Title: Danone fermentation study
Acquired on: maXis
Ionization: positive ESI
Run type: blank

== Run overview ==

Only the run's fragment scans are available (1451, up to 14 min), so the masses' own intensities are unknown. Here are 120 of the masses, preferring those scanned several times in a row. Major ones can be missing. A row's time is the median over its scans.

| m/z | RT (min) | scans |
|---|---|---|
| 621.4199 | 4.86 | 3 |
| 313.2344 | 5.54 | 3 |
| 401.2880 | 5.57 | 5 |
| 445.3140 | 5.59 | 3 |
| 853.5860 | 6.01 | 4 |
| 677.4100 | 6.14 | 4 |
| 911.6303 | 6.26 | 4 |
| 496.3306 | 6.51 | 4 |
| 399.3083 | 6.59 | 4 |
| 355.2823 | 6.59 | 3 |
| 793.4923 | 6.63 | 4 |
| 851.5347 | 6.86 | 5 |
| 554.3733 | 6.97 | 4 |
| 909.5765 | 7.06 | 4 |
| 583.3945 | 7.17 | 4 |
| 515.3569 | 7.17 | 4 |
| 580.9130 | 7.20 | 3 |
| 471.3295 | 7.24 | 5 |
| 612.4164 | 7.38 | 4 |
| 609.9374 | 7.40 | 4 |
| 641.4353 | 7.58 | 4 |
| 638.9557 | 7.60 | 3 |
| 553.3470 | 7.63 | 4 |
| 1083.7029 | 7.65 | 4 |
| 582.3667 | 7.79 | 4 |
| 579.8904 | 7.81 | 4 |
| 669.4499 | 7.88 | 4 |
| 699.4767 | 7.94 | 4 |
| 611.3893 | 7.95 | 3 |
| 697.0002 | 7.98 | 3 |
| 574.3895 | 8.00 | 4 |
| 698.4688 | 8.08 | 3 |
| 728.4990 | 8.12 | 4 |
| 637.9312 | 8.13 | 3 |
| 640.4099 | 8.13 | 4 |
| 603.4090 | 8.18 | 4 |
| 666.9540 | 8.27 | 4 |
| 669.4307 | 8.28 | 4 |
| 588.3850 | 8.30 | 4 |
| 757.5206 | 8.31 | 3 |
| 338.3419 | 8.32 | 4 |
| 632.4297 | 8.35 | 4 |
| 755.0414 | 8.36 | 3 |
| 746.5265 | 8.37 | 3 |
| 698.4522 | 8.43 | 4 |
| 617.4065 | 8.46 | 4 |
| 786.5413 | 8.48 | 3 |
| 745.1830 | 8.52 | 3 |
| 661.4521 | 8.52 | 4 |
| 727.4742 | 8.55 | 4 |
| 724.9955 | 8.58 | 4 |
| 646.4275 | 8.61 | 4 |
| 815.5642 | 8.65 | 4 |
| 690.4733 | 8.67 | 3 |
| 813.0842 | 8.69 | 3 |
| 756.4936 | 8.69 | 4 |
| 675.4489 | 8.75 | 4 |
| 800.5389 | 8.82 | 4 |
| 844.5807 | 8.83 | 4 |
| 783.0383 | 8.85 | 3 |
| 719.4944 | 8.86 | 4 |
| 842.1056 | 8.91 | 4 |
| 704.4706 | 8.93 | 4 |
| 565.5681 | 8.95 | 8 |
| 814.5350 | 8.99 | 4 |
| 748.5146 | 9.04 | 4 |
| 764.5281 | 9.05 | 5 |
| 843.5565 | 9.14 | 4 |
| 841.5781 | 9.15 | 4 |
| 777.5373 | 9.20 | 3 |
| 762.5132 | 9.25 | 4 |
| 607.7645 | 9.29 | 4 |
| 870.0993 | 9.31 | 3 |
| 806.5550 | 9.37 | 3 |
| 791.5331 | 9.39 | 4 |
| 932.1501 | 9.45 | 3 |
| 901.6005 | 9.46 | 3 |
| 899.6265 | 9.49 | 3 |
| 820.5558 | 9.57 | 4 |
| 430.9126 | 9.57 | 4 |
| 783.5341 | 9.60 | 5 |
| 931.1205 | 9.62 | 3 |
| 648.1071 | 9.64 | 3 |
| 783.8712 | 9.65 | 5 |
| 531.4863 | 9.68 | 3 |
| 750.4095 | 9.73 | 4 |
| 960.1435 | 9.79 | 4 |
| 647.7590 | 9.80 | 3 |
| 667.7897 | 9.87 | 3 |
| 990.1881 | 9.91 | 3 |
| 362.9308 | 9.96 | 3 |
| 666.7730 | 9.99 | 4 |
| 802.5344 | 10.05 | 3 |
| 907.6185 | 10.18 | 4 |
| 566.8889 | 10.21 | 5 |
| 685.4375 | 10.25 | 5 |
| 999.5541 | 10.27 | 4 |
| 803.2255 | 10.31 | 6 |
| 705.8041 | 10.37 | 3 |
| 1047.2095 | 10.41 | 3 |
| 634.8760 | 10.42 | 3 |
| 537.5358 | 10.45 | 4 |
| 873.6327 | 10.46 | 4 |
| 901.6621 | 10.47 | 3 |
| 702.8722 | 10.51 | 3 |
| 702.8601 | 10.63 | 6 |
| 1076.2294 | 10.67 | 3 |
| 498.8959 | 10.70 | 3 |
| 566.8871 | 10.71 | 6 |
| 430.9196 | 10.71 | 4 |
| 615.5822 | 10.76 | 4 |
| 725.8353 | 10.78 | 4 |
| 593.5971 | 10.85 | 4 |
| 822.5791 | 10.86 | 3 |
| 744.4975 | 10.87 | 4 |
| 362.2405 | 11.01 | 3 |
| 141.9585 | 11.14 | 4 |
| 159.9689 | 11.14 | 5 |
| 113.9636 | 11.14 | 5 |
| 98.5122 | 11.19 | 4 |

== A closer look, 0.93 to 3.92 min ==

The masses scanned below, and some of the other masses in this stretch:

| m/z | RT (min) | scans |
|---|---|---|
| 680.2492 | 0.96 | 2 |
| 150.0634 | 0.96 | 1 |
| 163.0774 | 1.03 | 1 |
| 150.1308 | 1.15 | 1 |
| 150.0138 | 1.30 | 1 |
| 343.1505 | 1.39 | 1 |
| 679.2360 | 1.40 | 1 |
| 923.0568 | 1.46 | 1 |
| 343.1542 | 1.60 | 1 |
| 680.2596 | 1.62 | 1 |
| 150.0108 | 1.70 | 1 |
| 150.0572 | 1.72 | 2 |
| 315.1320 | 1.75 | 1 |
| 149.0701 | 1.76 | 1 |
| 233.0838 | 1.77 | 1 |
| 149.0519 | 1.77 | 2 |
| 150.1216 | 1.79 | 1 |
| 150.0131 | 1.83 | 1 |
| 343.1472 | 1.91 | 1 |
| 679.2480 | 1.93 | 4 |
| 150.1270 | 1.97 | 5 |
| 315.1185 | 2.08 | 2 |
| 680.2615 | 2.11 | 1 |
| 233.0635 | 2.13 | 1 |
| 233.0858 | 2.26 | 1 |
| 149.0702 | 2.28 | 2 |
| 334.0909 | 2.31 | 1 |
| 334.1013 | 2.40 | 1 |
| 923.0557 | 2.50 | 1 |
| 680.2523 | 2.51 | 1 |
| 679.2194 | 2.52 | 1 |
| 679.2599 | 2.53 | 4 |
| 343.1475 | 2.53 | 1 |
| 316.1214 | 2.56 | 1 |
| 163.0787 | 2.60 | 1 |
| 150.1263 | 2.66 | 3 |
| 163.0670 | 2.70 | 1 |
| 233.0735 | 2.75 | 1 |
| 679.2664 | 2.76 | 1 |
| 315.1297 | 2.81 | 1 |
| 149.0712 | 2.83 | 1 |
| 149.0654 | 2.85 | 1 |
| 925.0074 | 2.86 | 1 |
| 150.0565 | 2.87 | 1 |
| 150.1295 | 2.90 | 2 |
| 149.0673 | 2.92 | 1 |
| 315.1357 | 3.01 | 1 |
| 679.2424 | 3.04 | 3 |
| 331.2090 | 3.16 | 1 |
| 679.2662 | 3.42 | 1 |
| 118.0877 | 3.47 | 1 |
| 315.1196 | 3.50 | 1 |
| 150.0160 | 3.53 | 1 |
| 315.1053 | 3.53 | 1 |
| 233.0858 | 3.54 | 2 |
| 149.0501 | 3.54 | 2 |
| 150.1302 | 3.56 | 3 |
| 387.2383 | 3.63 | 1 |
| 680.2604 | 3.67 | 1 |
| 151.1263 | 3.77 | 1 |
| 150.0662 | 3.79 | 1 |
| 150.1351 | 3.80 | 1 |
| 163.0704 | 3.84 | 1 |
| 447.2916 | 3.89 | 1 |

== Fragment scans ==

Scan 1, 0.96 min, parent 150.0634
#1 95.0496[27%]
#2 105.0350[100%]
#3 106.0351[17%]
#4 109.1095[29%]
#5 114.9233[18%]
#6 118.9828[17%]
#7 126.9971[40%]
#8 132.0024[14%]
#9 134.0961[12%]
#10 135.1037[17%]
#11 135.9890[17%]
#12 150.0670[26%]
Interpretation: Formula: undetermined. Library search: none.

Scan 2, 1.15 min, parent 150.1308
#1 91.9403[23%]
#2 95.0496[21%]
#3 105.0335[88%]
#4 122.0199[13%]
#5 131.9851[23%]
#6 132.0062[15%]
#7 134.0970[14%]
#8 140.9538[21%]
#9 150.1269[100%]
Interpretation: Formula: undetermined. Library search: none.

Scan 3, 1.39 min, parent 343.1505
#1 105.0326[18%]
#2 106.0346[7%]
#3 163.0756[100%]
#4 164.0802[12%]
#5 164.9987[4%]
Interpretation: Candidate ion formulas, none certain: C15H23N2O7+ 0.09. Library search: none.

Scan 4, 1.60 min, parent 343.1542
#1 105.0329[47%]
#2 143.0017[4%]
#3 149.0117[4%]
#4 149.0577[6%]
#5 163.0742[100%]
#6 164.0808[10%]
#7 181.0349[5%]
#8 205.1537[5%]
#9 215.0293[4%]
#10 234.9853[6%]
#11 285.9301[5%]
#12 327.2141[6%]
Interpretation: Tentatively Di(propylene glycol) dibenzoate, CC(COCC(C)OC(=O)c1ccccc1)OC(=O)c1ccccc1 or a related isomer (C20H22O5, [M+H]+). This scan alone may not settle the call. (p = 0.69).
Peak assignments: m/z 105.0329 C7H5O+; m/z 163.0742 C10H11O2+
Structure candidates for C20H22O5 [M+H]+, most likely first: Di(propylene glycol) dibenzoate, CC(COCC(C)OC(=O)c1ccccc1)OC(=O)c1ccccc1 (0.45); 2-(2-benzoyloxypropoxy)propyl benzoate, CC(COC(=O)c1ccccc1)OCC(C)OC(=O)c1ccccc1 (0.08); 3-(3-benzoyloxypropoxy)propyl benzoate, O=C(OCCCOCCCOC(=O)c1ccccc1)c1ccccc1 (0.07); other (0.40)

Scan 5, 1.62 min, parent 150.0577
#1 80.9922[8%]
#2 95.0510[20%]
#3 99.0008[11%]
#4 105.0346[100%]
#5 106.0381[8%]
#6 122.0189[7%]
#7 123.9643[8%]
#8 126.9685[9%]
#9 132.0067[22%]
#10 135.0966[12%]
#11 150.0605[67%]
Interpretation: Ion formula probably C5H12NO2S+. This scan alone may not settle the call.

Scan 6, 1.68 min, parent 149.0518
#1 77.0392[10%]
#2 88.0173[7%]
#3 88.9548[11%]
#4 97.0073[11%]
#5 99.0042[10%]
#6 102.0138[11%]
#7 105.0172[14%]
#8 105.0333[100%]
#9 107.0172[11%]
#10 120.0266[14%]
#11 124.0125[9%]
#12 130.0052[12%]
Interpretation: Formula: undetermined. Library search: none.

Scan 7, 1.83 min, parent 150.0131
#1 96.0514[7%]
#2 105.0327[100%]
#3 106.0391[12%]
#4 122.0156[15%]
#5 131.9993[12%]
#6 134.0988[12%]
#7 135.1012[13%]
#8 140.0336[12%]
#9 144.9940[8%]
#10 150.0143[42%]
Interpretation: Formula: undetermined. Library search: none.

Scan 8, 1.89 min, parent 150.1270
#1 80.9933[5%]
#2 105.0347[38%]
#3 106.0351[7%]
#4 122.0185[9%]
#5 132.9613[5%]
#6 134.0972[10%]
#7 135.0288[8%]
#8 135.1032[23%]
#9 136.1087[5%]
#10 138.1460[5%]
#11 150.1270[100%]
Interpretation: Ion formula probably C10H16N+. This scan alone may not settle the call.

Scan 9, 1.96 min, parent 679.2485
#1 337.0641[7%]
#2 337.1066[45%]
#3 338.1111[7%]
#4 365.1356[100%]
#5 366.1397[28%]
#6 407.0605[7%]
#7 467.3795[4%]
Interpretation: Ion formula probably C35H35N8O5S+. This scan alone may not settle the call. (p = 0.63).
Structure candidates for C35H34N8O5S [M+H]+, most likely first: [C-]#[N+]C(=Cc1cc2c(s1)-c1ccc(N(C)CCOC(=O)NCc3ccc(COc4nc(N)nc5nc[nH]c45)cc3)cc1C2(C)C)C(=O)OC (0.17); COC(=O)C(C#N)=Cc1cc2c(s1)-c1ccc(N(C)CCOC(=O)NCc3ccc(COc4nc(N)nc5nc[nH]c45)cc3)cc1C2(C)C (0.08); other (0.75)

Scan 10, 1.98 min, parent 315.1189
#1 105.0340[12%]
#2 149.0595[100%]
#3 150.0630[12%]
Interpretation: Candidate ion formulas, none certain: C13H19N2O7+ 0.39. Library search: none.

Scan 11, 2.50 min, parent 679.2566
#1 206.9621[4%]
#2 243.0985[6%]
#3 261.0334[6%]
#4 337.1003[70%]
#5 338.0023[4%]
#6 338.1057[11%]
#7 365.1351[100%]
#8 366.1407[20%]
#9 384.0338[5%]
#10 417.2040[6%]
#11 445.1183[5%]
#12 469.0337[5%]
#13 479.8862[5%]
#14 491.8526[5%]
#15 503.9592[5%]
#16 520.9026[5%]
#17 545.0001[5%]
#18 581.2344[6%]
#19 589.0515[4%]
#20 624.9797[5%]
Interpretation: Candidate ion formulas, none certain: C31H44NaO15+ 0.09. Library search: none.

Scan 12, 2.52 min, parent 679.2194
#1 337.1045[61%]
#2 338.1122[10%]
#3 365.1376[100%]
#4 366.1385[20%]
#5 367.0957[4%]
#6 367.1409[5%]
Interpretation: Candidate ion formulas, none certain: C27H39N2O18+ 0.34. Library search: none.

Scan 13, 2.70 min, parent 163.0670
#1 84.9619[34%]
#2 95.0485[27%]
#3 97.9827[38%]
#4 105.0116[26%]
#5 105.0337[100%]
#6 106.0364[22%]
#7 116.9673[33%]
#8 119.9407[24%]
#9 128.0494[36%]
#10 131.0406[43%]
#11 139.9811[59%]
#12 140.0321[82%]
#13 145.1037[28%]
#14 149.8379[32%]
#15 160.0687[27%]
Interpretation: Neutral losses: CH4O to 131.0406. Formula: undetermined. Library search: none.

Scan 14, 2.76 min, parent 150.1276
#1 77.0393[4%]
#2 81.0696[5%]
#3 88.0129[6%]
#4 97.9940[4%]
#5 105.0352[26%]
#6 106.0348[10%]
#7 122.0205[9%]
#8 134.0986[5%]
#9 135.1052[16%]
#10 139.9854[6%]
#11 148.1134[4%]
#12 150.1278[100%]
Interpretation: Ion formula probably C10H16N+.

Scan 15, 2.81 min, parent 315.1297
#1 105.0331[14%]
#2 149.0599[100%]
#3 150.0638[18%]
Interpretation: Candidate ion formulas, none certain: C12H19N4O6+ 0.27. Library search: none.

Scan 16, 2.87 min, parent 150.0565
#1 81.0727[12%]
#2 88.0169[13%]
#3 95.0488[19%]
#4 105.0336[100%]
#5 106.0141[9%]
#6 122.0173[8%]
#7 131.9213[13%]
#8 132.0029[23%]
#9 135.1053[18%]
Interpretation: Ion formula probably C8H8NO2+. (p = 0.75).
Peak assignments: m/z 95.0488 C6H7O+; m/z 105.0336 C7H5O+

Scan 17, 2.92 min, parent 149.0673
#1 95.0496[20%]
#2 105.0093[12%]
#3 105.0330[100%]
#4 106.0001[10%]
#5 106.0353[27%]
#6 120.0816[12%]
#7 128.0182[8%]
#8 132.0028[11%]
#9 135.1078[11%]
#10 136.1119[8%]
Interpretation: Low-mass fragments fit 95.0496 C6H7O+. Formula: undetermined. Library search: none.

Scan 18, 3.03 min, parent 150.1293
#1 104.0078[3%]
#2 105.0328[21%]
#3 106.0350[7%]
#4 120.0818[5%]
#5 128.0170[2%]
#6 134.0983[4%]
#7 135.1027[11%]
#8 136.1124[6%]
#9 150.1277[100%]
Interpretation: Ion formula probably C10H16N+.

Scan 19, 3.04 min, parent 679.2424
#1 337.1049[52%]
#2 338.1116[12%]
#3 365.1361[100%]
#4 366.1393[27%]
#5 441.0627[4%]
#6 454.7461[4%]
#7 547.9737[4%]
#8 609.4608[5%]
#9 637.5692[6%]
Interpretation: Ion formula probably C35H35N8O5S+. This scan alone may not settle the call. (p = 0.69).
Structure candidates for C35H34N8O5S [M+H]+, most likely first: [C-]#[N+]C(=Cc1cc2c(s1)-c1ccc(N(C)CCOC(=O)NCc3ccc(COc4nc(N)nc5nc[nH]c45)cc3)cc1C2(C)C)C(=O)OC (0.13); COC(=O)C(C#N)=Cc1cc2c(s1)-c1ccc(N(C)CCOC(=O)NCc3ccc(COc4nc(N)nc5nc[nH]c45)cc3)cc1C2(C)C (0.07); other (0.80)

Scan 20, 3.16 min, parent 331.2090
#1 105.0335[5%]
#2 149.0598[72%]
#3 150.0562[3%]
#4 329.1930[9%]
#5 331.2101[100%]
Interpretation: Formula: undetermined. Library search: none.

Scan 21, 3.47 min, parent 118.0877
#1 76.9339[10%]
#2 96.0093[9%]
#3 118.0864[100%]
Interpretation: Ion formula probably C5H12NO2+.

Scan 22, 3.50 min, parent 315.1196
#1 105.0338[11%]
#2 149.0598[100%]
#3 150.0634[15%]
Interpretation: Candidate ion formulas, none certain: C13H19N2O7+ 0.08. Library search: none.

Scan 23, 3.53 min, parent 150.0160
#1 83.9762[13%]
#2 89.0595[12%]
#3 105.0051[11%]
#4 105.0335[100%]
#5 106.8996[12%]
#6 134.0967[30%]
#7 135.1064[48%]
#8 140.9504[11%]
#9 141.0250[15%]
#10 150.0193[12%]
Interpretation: Formula: undetermined. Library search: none.

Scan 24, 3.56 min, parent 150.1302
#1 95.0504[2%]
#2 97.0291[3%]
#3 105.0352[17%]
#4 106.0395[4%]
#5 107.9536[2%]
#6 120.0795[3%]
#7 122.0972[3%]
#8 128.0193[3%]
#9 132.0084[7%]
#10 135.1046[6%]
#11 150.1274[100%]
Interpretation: Ion formula probably C10H16N+.

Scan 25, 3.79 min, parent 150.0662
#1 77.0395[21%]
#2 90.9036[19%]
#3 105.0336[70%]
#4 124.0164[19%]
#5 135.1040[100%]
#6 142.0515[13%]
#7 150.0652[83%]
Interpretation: Ion formula probably C7H8N3O+. This scan alone may not settle the call.

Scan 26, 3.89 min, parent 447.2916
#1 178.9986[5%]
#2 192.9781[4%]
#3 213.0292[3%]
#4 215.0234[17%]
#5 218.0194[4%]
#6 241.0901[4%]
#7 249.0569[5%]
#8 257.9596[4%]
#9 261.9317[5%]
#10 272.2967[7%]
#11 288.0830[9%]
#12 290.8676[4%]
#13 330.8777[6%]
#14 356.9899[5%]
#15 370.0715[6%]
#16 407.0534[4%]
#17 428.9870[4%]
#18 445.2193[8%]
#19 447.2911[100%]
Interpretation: Ion formula probably C21H44NaO8+. Another ion of the same compound would help confirm this.

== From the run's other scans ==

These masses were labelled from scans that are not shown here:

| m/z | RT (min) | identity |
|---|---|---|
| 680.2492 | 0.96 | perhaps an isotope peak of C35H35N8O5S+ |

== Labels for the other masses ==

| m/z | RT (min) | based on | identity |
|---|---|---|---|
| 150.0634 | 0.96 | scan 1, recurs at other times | no label (perhaps background, or a peak's tail) |
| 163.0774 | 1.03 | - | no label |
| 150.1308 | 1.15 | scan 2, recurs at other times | no label (perhaps background, or a peak's tail) |
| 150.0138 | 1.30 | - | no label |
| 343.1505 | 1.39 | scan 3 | no label |
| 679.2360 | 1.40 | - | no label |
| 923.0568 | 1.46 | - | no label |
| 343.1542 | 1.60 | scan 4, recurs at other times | tentatively Di(propylene glycol) dibenzoate or an isomer, C20H22O5 [M+H]+, usually a lab contaminant (perhaps background, or a peak's tail) |
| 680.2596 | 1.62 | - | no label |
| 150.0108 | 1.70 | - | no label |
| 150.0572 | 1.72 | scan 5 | tentatively C5H12NO2S+ |
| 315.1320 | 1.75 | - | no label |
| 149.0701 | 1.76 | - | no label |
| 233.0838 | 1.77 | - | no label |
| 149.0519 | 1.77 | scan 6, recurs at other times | no label (perhaps background, or a peak's tail) |
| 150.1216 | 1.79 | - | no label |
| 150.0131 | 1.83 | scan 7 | no label |
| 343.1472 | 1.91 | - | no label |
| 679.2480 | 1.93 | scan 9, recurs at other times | tentatively C35H35N8O5S+ (perhaps background, or a peak's tail) |
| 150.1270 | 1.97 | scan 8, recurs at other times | tentatively C10H16N+ (perhaps background, or a peak's tail) |
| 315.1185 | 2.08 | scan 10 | no label |
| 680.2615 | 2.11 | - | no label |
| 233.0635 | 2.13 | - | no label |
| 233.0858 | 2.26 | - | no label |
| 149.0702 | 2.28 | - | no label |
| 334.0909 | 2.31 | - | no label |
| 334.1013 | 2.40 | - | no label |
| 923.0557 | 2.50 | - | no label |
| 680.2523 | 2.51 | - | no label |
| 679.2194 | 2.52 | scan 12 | no label |
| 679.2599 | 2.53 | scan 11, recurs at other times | no label (perhaps background, or a peak's tail) |
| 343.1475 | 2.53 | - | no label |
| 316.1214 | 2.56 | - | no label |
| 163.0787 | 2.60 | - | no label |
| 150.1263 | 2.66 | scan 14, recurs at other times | tentatively C10H16N+ (perhaps background, or a peak's tail) |
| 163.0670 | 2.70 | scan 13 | no label |
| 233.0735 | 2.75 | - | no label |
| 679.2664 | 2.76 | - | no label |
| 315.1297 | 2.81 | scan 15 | no label |
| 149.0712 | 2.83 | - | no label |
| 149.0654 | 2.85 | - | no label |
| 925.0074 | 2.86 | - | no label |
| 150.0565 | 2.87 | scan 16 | tentatively C8H8NO2+ |
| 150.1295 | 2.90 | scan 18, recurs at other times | tentatively C10H16N+ (perhaps background, or a peak's tail) |
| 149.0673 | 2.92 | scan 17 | no label |
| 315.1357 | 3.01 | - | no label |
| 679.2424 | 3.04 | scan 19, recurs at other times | tentatively C35H35N8O5S+ (perhaps background, or a peak's tail) |
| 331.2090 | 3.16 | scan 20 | no label |
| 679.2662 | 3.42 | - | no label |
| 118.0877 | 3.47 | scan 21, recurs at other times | tentatively C5H12NO2+ (perhaps background, or a peak's tail) |
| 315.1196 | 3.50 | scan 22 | no label |
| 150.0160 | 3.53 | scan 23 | no label |
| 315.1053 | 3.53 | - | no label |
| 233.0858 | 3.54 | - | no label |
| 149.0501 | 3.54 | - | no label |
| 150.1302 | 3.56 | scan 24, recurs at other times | tentatively C10H16N+ (perhaps background, or a peak's tail) |
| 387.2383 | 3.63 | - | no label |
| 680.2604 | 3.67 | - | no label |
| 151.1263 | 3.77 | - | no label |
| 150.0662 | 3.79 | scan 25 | tentatively C7H8N3O+ |
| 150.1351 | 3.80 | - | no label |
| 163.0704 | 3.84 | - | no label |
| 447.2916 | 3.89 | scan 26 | tentatively C21H44NaO8+ |